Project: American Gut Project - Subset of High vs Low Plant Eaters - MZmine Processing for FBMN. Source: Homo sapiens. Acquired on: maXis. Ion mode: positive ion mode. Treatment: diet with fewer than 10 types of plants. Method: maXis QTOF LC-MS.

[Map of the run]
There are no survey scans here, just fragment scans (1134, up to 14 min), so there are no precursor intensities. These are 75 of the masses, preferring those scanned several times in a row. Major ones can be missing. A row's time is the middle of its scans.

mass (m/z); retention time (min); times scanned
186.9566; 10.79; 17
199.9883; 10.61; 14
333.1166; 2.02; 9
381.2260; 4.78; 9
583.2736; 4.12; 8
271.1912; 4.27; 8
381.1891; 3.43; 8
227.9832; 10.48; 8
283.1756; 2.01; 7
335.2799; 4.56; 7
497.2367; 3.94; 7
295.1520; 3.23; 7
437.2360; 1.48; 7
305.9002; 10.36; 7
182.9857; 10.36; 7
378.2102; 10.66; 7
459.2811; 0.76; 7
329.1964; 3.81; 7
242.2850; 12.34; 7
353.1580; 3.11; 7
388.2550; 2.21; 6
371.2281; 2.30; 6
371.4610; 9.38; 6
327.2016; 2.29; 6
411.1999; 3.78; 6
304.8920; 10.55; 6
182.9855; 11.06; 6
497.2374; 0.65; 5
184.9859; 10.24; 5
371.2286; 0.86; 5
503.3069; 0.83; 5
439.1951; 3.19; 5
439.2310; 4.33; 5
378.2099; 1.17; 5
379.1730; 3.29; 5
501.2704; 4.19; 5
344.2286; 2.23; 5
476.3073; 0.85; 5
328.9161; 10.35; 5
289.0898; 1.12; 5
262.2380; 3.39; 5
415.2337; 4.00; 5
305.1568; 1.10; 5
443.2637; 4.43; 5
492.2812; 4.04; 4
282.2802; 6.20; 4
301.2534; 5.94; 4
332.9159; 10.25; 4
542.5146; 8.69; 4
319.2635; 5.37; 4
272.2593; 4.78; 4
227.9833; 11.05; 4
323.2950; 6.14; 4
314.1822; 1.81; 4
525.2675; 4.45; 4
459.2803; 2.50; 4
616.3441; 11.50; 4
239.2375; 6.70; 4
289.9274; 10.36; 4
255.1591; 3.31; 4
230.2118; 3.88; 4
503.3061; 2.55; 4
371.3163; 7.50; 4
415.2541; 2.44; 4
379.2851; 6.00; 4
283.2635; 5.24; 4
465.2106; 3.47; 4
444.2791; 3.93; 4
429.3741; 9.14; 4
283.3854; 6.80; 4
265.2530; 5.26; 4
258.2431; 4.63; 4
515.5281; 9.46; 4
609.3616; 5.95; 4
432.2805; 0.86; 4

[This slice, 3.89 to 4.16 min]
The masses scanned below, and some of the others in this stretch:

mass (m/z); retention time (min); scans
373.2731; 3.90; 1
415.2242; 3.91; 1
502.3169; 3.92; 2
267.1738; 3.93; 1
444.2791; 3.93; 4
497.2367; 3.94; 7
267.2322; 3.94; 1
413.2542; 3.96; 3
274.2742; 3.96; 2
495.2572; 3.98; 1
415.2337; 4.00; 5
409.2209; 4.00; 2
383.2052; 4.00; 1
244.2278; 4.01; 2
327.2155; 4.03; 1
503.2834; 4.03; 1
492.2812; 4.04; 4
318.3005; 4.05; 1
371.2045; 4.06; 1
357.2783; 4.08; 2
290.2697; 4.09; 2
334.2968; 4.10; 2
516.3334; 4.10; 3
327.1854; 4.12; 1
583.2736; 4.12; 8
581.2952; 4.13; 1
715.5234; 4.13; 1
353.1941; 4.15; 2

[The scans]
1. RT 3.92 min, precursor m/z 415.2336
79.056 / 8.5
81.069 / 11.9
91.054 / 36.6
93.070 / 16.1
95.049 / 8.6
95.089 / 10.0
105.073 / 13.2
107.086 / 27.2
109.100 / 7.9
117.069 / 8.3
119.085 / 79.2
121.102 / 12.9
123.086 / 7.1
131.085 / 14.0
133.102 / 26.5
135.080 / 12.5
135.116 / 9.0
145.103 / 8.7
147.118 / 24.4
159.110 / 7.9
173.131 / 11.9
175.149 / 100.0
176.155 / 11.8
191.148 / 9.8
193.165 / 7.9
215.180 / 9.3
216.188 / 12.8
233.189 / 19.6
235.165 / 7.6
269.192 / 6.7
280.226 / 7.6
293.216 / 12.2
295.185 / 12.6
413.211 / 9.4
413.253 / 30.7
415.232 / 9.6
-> Best ion formula, uncertain: C21H35O8+. This scan alone may not settle the call.

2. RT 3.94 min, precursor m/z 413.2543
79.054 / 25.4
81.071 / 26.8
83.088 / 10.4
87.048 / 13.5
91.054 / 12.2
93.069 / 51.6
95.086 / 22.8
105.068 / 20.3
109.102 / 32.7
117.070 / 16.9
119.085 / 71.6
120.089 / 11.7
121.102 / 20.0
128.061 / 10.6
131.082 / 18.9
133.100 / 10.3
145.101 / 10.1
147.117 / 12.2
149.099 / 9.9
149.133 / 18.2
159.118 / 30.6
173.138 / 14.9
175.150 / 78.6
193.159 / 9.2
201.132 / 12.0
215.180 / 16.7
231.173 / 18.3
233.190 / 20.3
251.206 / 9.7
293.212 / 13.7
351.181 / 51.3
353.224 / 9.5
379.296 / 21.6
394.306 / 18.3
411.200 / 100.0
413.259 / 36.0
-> C22H37O7+; most likely C22H36O7 as [M+H]+. No structure assigned.

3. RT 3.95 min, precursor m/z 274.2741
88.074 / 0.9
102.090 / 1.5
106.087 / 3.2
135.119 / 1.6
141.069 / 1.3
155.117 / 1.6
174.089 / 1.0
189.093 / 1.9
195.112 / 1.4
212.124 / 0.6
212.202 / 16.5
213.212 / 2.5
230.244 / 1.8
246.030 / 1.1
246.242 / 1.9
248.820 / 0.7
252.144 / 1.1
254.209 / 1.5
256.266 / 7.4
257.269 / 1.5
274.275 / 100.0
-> The ion is C16H36NO2+. (p = 0.94).
Fragment ions:
- 106.087 C4H12NO2+ loss of C12H24
- 212.202 C13H26NO+
- 246.242 C14H32NO2+ loss of C2H4
- 274.275 C16H36NO2+ precursor

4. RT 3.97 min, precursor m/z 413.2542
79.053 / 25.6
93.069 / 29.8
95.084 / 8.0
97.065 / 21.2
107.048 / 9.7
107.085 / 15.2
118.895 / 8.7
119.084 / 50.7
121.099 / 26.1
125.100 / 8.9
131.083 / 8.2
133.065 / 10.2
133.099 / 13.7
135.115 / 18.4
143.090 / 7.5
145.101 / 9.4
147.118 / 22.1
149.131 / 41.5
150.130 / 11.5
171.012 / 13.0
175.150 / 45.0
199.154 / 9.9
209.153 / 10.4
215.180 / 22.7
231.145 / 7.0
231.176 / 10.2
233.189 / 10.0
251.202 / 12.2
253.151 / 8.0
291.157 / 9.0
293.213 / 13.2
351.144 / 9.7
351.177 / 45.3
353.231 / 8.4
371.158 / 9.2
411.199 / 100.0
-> Best ion formula, uncertain: C22H37O7+. This scan alone may not settle the call.

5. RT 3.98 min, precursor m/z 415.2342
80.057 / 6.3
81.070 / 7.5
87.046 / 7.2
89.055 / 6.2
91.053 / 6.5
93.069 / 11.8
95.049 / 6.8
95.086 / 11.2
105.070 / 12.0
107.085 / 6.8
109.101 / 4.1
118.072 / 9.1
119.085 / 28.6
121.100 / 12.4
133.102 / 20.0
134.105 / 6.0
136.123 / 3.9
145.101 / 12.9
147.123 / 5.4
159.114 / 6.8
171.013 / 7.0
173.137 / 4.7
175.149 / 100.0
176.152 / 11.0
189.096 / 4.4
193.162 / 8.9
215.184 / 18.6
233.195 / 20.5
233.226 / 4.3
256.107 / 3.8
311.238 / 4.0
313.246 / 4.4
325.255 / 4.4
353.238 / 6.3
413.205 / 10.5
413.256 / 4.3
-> C21H35O8+; most likely C21H34O8 as [M+H]+. No structure assigned. (p = 0.83).
Fragment ions:
- 81.070 C6H9+
- 91.053 C7H7+
- 95.049 C6H7O+
- 95.086 C7H11+
- 105.070 C8H9+
- 107.085 C8H11+
- 109.101 C8H13+
- 119.085 C9H11+
- 121.100 C9H13+
- 133.102 C10H13+
- 145.101 C11H13+
- 175.149 C13H19+
- 233.226 C17H29+ loss of C4H6O8

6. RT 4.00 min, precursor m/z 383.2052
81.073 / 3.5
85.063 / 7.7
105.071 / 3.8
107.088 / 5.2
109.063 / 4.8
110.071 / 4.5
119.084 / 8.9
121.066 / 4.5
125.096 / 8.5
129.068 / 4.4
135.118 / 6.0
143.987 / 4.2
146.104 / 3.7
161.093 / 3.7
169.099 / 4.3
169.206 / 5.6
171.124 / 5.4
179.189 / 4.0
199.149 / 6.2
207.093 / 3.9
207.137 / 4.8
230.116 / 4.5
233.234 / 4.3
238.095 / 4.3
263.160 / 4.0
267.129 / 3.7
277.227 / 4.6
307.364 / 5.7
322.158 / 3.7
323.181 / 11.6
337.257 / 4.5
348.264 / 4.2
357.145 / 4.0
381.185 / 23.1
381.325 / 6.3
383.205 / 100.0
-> Small ions: 119.084 C9H11+. No formula scored well. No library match.

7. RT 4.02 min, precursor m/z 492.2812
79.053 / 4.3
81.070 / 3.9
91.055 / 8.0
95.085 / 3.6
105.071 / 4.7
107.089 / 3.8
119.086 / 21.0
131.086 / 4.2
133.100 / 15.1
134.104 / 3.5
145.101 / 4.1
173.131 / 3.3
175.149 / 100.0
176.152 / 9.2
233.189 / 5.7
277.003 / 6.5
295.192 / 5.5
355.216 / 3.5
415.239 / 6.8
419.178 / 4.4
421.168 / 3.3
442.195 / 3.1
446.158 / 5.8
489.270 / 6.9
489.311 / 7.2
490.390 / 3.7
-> C23H42NO10+; most likely C23H38O10 as [M+NH4]+. No structure assigned. (p = 0.90).
Fragment ions:
- 91.055 C7H7+
- 105.071 C8H9+
- 119.086 C9H11+
- 131.086 C10H11+
- 133.100 C10H13+
- 145.101 C11H13+
- 175.149 C13H19+
- 233.189 C16H25O+

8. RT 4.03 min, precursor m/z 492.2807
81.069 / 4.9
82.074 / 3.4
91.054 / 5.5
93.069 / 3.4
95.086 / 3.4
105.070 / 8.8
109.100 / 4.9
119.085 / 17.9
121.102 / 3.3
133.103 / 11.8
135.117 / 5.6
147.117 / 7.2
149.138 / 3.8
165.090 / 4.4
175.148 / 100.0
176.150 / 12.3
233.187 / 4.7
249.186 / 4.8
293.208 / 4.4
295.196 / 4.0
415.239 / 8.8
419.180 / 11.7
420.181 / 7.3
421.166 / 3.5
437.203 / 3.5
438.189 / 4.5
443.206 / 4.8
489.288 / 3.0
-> Best ion formula, uncertain: C23H42NO10+. (p = 0.81).
Fragment ions:
- 81.069 C6H9+
- 91.054 C7H7+
- 105.070 C8H9+
- 119.085 C9H11+
- 135.117 C10H15+
- 147.117 C11H15+
- 175.148 C13H19+

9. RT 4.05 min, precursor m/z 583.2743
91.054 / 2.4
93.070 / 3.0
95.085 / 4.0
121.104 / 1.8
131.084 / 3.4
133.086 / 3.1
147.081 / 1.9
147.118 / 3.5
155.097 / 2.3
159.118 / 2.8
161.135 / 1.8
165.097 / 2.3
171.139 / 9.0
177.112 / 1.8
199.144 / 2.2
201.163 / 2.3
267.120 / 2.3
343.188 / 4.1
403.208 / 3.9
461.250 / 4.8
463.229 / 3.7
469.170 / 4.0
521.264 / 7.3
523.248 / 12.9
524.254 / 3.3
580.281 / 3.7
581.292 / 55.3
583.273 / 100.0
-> Small ions: 95.085 C7H11+, 93.070 C7H9+. No formula scored well. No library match.

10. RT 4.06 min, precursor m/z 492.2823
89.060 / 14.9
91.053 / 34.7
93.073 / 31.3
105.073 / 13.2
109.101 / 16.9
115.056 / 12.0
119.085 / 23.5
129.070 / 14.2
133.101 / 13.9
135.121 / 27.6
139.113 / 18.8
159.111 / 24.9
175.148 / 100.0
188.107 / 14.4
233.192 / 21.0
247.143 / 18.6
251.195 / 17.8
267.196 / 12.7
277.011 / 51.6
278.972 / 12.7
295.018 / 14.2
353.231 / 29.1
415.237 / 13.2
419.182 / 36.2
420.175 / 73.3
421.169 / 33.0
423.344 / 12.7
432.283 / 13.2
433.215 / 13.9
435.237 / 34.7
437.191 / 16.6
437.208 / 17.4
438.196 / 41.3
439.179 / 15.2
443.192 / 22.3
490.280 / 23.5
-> Best ion formula, uncertain: C23H42NO10+. This scan alone may not settle the call. Some main peaks are unassigned, so the spectrum may be mixed.

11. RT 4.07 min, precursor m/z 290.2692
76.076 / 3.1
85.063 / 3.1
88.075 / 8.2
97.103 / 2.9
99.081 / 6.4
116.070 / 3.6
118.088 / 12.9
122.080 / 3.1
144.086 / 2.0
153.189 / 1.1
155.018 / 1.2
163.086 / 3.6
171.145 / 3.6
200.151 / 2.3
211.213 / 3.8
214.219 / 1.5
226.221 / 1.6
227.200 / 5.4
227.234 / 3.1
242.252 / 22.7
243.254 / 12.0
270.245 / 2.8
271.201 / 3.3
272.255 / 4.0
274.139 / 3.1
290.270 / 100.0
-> Best ion formula, uncertain: C16H36NO3+.

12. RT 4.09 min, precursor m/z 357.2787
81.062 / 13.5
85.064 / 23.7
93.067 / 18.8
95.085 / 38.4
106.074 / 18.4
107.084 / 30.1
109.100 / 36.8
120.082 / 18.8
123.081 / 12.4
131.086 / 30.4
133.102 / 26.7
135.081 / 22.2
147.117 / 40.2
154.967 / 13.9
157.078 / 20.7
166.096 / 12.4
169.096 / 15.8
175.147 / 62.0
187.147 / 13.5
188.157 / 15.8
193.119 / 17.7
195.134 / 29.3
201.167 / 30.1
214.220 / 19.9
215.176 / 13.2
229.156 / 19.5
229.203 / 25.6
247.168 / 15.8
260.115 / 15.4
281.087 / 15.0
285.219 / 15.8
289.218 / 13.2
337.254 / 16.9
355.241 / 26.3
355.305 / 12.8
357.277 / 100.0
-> Small ions: 147.117 C11H15+, 135.081 C9H11O+, 133.102 C10H13+, 131.086 C10H11+, 123.081 C8H11O+, 95.085 C7H11+. Candidate ion formulas, none certain: C24H37O2+ 0.36. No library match.

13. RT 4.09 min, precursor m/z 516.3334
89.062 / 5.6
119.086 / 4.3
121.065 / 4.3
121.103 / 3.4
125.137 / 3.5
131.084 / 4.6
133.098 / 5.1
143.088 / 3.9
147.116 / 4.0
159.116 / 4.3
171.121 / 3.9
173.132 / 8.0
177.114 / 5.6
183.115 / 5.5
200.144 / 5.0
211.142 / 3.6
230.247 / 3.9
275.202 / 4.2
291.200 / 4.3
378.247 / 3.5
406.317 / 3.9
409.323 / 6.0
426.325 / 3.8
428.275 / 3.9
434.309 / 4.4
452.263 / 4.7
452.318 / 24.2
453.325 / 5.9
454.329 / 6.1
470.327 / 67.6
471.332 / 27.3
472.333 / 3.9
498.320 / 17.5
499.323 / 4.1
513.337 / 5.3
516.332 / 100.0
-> Best ion formula, uncertain: C30H46NO6+. (p = 0.59).
Fragment ions:
- 119.086 C9H11+
- 121.065 C8H9O+
- 131.084 C10H11+
- 147.116 C11H15+
- 159.116 C12H15+
- 173.132 C13H17+
- 200.144 C14H18N+
- 230.247 C14H32NO+
- 454.329 C29H44NO3+ loss of CH2O3
- 470.327 C29H44NO4+ loss of CH2O2
- 498.320 C30H44NO5+ loss of H2O
- 516.332 C30H46NO6+ precursor

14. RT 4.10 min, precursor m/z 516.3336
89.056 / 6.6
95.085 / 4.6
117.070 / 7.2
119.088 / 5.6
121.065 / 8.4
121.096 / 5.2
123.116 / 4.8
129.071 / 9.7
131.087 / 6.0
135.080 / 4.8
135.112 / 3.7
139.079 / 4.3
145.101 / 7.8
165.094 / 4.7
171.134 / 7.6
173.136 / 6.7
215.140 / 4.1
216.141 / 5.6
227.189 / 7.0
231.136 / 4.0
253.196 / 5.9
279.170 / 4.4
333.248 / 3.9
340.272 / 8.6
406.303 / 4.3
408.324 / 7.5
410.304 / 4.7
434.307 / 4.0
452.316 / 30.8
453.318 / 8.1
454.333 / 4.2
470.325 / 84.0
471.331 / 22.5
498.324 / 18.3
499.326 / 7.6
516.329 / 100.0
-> Best ion formula, uncertain: C30H46NO6+. (p = 0.57).
Fragment ions:
- 95.085 C7H11+
- 117.070 C9H9+
- 121.065 C8H9O+
- 123.116 C9H15+
- 135.080 C9H11O+
- 145.101 C11H13+
- 253.196 C19H25+
- 408.324 C28H42NO+ loss of C2H4O5
- 410.304 C27H40NO2+ loss of C3H6O4
- 434.307 C29H40NO2+
- 452.316 C29H42NO3+ loss of CH2O2 + H2O
- 454.333 C29H44NO3+ loss of CH2O3
- 470.325 C29H44NO4+ loss of CH2O2
- 516.329 C30H46NO6+ precursor

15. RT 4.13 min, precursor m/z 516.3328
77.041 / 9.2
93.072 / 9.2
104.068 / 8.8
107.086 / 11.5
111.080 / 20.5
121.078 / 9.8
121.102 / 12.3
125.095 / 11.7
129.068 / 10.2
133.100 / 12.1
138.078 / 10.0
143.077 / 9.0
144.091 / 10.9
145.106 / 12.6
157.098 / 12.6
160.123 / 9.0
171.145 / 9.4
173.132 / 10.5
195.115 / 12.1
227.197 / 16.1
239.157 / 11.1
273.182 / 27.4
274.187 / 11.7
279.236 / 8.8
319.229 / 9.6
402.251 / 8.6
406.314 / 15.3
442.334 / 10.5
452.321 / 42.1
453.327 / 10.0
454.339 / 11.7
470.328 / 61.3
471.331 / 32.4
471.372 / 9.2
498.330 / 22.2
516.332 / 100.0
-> Mass differences fit CH2O2 to 470.328, C2H2O3 to 442.334. Small ions: 173.132 C13H17+, 133.100 C10H13+, 107.086 C8H11+. No formula scored well. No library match.

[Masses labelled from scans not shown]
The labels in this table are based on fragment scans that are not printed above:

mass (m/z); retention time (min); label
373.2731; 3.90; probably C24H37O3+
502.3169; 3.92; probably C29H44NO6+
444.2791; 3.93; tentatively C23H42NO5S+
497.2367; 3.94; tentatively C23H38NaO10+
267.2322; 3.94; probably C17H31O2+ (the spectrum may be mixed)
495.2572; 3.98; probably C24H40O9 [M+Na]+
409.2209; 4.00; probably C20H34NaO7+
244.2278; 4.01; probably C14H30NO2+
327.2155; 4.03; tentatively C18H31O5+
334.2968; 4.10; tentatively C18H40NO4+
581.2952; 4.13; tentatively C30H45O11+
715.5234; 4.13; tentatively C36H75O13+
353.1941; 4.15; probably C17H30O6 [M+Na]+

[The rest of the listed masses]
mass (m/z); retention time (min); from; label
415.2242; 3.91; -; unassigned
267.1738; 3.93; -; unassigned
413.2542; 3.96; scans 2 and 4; probably C22H36O7 [M+H]+
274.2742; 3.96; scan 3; C16H36NO2+
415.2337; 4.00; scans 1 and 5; probably C21H34O8 [M+H]+
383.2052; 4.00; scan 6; unassigned
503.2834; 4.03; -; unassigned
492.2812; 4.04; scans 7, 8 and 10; probably C23H38O10 [M+NH4]+
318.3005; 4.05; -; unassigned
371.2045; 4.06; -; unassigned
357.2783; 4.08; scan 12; unassigned
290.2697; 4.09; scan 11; tentatively C16H36NO3+
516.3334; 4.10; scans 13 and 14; tentatively C30H46NO6+
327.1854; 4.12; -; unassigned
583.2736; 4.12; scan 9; unassigned